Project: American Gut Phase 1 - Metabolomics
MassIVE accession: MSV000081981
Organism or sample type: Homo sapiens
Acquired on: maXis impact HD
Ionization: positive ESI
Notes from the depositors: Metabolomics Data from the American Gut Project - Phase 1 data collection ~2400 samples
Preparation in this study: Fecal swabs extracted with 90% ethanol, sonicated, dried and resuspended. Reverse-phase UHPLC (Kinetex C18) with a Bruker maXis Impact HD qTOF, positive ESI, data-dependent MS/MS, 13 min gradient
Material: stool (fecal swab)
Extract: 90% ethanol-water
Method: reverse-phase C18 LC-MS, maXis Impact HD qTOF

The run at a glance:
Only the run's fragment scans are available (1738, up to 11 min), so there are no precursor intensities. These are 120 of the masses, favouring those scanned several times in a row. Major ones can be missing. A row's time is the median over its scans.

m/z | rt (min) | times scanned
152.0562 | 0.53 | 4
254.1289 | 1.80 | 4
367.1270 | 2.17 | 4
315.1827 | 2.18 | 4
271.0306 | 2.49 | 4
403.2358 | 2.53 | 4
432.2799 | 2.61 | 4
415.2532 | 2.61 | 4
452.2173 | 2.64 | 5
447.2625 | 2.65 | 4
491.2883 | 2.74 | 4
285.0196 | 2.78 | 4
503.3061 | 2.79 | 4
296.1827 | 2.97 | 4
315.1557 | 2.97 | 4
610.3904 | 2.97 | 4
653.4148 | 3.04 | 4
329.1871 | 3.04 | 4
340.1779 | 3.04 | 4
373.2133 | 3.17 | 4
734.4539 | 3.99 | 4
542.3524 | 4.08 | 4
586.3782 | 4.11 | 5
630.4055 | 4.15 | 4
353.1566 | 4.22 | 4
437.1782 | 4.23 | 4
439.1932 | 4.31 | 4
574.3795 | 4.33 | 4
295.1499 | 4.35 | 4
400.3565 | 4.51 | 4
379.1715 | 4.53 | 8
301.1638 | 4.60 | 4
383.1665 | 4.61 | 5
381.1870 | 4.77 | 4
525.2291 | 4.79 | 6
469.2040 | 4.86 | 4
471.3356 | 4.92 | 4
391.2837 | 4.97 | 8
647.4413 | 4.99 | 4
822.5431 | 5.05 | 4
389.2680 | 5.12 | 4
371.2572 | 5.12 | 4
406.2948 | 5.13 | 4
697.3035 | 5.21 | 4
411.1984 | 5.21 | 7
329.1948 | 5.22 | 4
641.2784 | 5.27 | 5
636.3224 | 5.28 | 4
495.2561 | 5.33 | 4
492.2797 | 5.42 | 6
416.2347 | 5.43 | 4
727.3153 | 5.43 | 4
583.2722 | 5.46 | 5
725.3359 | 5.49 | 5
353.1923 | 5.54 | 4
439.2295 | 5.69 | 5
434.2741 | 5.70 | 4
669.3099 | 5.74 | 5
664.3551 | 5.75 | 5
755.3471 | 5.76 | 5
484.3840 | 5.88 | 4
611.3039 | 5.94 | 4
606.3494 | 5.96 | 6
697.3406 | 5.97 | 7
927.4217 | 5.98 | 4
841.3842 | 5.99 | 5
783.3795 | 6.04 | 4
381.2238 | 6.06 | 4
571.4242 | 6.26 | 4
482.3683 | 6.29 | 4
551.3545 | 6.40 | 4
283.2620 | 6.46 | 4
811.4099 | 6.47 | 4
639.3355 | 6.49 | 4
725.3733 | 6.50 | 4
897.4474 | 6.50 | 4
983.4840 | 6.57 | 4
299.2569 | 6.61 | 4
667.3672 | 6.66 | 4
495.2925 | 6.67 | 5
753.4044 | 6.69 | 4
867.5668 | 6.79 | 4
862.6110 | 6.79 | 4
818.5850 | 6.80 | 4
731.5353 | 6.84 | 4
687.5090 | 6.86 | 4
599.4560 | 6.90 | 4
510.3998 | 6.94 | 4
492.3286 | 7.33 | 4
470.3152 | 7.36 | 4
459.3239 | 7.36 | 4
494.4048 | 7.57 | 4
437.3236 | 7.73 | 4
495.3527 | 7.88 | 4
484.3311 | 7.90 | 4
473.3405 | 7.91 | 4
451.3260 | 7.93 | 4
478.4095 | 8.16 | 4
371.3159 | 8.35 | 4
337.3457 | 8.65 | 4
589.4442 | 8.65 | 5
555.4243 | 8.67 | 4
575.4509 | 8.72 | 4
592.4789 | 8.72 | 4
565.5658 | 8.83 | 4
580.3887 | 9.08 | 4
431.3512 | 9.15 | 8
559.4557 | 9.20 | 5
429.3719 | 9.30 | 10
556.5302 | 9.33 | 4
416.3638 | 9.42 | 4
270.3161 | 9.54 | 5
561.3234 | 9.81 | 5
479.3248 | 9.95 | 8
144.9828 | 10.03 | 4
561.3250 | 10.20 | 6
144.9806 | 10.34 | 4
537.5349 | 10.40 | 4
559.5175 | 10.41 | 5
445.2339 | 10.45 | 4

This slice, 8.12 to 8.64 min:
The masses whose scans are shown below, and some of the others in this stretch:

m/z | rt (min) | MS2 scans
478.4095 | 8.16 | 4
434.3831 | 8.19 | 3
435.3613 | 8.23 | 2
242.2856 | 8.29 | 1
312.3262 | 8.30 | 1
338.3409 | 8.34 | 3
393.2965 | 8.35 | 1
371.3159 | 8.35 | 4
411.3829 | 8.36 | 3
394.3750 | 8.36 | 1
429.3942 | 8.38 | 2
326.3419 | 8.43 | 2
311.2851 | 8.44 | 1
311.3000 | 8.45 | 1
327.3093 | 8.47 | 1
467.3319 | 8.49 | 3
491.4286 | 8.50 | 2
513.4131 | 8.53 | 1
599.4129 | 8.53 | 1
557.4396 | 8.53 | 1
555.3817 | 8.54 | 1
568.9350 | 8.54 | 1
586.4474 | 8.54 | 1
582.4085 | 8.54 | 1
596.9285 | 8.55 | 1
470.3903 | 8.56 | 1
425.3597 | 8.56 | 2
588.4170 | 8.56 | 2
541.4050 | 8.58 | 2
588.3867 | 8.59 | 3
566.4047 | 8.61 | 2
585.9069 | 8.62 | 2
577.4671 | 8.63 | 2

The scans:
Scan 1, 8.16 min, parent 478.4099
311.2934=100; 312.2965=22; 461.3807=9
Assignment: Ion formula C26H56NO6+; adduct and structure open. Some main peaks are unassigned, so the spectrum may be mixed.

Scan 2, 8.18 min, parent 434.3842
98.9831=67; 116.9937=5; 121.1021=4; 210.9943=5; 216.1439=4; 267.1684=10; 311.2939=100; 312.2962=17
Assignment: C24H52NO5+; most likely C24H48O5 as [M+NH4]+. No structure assigned. Some main peaks are unassigned, so the spectrum may be mixed.

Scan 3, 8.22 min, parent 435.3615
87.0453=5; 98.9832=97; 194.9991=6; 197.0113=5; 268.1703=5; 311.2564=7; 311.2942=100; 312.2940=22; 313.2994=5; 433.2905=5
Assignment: Ion formula C24H52O4P+; adduct and structure open. Class: Organic phosphoric acids and derivatives.
Assigned peaks: 98.9832 = H4O4P+

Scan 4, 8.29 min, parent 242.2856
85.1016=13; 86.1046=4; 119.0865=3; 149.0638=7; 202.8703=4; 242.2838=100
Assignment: Ion formula probably C16H36N+. This scan alone may not settle the call.

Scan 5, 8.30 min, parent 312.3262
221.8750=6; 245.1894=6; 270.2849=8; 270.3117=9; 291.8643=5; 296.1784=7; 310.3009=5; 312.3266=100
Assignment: Ion formula probably C20H42NO+. This scan alone may not settle the call.

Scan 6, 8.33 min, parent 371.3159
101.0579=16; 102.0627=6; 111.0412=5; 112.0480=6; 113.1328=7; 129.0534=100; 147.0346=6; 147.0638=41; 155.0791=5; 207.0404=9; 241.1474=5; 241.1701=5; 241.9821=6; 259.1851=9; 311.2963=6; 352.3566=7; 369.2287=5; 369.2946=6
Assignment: Ion formula C22H43O4+; adduct and structure open. This scan alone may not settle the call.
Assigned peaks: 113.1328 = C8H17+; 129.0534 = C6H9O3+

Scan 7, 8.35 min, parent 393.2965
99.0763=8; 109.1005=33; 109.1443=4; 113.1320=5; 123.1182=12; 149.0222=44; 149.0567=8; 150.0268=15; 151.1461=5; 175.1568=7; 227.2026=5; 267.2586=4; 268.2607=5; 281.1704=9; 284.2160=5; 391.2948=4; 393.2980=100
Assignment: Ion formula probably C22H42NaO4+. This scan alone may not settle the call.

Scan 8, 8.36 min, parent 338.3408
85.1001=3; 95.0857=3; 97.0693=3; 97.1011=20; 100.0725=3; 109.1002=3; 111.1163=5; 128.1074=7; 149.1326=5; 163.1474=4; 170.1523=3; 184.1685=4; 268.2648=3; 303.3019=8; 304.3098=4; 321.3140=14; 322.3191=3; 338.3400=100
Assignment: Likely the lipid FA 22:1 amide (C22H43NO, [M+H]+).
Assigned peaks: 85.1001 = C6H13+; 95.0857 = C7H11+; 97.1011 = C7H13+; 109.1002 = C8H13+; 111.1163 = C8H15+; 128.1074 = C7H14NO+; 149.1326 = C11H17+; 163.1474 = C12H19+; 184.1685 = C11H22NO+; 321.3140 = C22H41O+ loss of NH3; 338.3400 = C22H44NO+ precursor

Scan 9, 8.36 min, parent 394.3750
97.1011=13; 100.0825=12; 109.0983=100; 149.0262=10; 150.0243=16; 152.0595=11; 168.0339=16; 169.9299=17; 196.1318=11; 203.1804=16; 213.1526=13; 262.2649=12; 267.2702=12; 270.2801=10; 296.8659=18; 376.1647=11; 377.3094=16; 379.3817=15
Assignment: Ion formula probably C26H49O2+. The selected precursor is its M+1 isotope peak.

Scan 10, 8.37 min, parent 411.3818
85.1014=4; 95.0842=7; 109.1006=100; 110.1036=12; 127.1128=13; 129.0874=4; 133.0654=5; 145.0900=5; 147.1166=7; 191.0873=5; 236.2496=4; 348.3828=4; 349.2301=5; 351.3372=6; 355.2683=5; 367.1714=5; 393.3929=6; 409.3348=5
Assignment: Ion formula probably C26H51O3+. Class: Fatty Acyls.
Assigned peaks: 85.1014 = C6H13+; 109.1006 = C8H13+; 147.1166 = C11H15+
Chance of each structure for C26H50O3 [M+H]+: 4-(oxolan-2-yl)butan-2-yl octadecanoate, CCCCCCCCCCCCCCCCCC(=O)OC(C)CCC1CCCO1 19%; 6-(oxiran-2-yl)hexyl octadecanoate, CCCCCCCCCCCCCCCCCC(=O)OCCCCCCC1CO1 5%; something else 76%

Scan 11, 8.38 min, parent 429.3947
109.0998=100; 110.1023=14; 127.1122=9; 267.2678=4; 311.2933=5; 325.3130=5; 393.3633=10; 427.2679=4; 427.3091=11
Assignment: Ion formula C26H53O4+; adduct and structure open. This scan alone may not settle the call.

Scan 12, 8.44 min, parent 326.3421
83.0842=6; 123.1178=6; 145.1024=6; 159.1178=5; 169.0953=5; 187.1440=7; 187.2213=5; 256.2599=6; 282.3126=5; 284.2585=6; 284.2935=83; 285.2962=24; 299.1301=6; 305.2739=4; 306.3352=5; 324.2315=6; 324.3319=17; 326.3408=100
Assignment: Ion formula probably C21H44NO+.
Assigned peaks: 284.2935 = C18H38NO+ loss of C3H6; 326.3408 = C21H44NO+ precursor

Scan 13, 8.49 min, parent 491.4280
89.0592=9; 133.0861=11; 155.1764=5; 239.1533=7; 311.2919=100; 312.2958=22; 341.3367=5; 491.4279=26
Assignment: Ion formula probably C28H59O6+. This scan alone may not settle the call. Some main peaks are unassigned, so the spectrum may be mixed.

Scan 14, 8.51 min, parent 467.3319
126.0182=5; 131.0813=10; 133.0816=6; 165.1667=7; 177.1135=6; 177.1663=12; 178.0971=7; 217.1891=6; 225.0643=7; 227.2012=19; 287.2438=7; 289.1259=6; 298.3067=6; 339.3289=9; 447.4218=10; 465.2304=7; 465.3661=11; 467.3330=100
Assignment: Ion formula probably C25H48NaO6+. This ion alone may not settle the call.

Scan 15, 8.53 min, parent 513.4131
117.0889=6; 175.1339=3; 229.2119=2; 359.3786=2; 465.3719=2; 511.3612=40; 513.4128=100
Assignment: Ion formula probably C28H58NaO6+. This ion alone may not settle the call.

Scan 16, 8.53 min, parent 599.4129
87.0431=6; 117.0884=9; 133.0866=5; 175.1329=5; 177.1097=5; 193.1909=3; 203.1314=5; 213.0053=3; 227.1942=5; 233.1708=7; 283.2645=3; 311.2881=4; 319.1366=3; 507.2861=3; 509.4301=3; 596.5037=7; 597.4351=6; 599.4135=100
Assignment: Ion formula probably C33H59O9+. This scan alone may not settle the call.

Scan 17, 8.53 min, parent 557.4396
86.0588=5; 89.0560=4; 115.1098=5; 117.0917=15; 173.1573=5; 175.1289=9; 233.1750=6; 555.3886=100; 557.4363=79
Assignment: Ion formula probably C30H62NaO7+. This ion alone may not settle the call.

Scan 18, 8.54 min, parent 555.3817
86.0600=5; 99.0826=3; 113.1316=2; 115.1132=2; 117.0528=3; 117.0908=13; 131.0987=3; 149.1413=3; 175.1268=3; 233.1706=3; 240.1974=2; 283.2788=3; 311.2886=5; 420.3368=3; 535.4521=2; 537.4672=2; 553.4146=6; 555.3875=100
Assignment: Small ions: 113.1316 C8H17+, 86.0600 C4H8NO+.

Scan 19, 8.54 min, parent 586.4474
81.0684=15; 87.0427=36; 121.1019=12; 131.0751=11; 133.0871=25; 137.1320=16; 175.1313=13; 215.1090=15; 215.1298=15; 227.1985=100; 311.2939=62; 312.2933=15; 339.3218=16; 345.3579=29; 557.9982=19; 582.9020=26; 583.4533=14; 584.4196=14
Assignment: Small ions: 137.1320 C10H17+, 121.1019 C9H13+.

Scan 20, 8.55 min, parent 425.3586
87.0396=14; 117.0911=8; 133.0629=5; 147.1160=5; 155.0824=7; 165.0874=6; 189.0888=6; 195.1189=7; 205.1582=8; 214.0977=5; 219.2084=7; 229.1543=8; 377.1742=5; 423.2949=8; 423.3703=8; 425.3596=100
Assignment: Ion formula probably C24H50NaO4+. This ion alone may not settle the call.

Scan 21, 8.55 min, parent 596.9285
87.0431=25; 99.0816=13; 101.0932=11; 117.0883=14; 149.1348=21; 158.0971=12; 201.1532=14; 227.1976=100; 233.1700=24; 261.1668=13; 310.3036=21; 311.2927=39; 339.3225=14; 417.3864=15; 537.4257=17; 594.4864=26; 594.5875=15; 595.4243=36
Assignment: Small ions: 158.0971 C11H12N+, 87.0431 C4H7O2+.

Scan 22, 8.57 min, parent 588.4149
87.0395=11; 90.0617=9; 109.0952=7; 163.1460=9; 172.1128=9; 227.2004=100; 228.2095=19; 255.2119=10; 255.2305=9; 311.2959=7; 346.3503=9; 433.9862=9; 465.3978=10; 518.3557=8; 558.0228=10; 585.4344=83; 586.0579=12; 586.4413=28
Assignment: Small ions: 172.1128 C12H14N+.

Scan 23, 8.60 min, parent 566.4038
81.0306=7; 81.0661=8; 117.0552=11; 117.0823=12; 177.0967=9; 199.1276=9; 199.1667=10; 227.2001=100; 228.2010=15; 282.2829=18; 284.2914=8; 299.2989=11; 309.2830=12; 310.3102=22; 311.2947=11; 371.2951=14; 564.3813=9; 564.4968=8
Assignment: Ion formula probably C32H56NO7+.
Assigned peaks: 117.0552 = C5H9O3+; 227.2001 = C14H27O2+; 310.3102 = C20H40NO+; 311.2947 = C20H39O2+; 371.2951 = C25H39O2+

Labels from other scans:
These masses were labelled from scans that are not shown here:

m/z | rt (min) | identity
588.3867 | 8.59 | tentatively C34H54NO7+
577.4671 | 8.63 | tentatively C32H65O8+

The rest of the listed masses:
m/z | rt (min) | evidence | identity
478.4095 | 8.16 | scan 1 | probably C26H56NO6+ (the spectrum may be mixed)
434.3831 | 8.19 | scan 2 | probably C24H48O5 [M+NH4]+ (the spectrum may be mixed)
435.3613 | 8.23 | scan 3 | C24H52O4P+
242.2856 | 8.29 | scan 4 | tentatively C16H36N+
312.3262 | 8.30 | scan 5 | tentatively C20H42NO+
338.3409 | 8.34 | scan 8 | likely FA 22:1 amide, C22H43NO [M+H]+, usually a lab contaminant
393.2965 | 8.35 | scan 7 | tentatively C22H42NaO4+
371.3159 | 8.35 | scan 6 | probably C22H43O4+
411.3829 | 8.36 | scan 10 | tentatively C26H51O3+
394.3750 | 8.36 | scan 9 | perhaps an isotope peak of C26H49O2+
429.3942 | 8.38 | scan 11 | probably C26H53O4+
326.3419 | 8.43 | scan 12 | tentatively C21H44NO+
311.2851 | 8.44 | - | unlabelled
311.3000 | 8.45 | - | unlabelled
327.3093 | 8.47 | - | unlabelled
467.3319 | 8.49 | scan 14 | tentatively C25H48NaO6+
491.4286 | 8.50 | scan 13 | tentatively C28H59O6+ (the spectrum may be mixed)
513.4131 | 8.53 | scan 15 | tentatively C28H58NaO6+
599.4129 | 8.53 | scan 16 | tentatively C33H59O9+
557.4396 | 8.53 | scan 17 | tentatively C30H62NaO7+
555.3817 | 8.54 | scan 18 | unlabelled
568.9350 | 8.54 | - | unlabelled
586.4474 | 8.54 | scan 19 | unlabelled
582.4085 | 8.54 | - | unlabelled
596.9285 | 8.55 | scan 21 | unlabelled
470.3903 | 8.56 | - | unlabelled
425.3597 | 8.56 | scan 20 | tentatively C24H50NaO4+
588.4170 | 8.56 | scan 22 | unlabelled
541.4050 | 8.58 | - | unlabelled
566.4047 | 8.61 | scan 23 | tentatively C32H56NO7+
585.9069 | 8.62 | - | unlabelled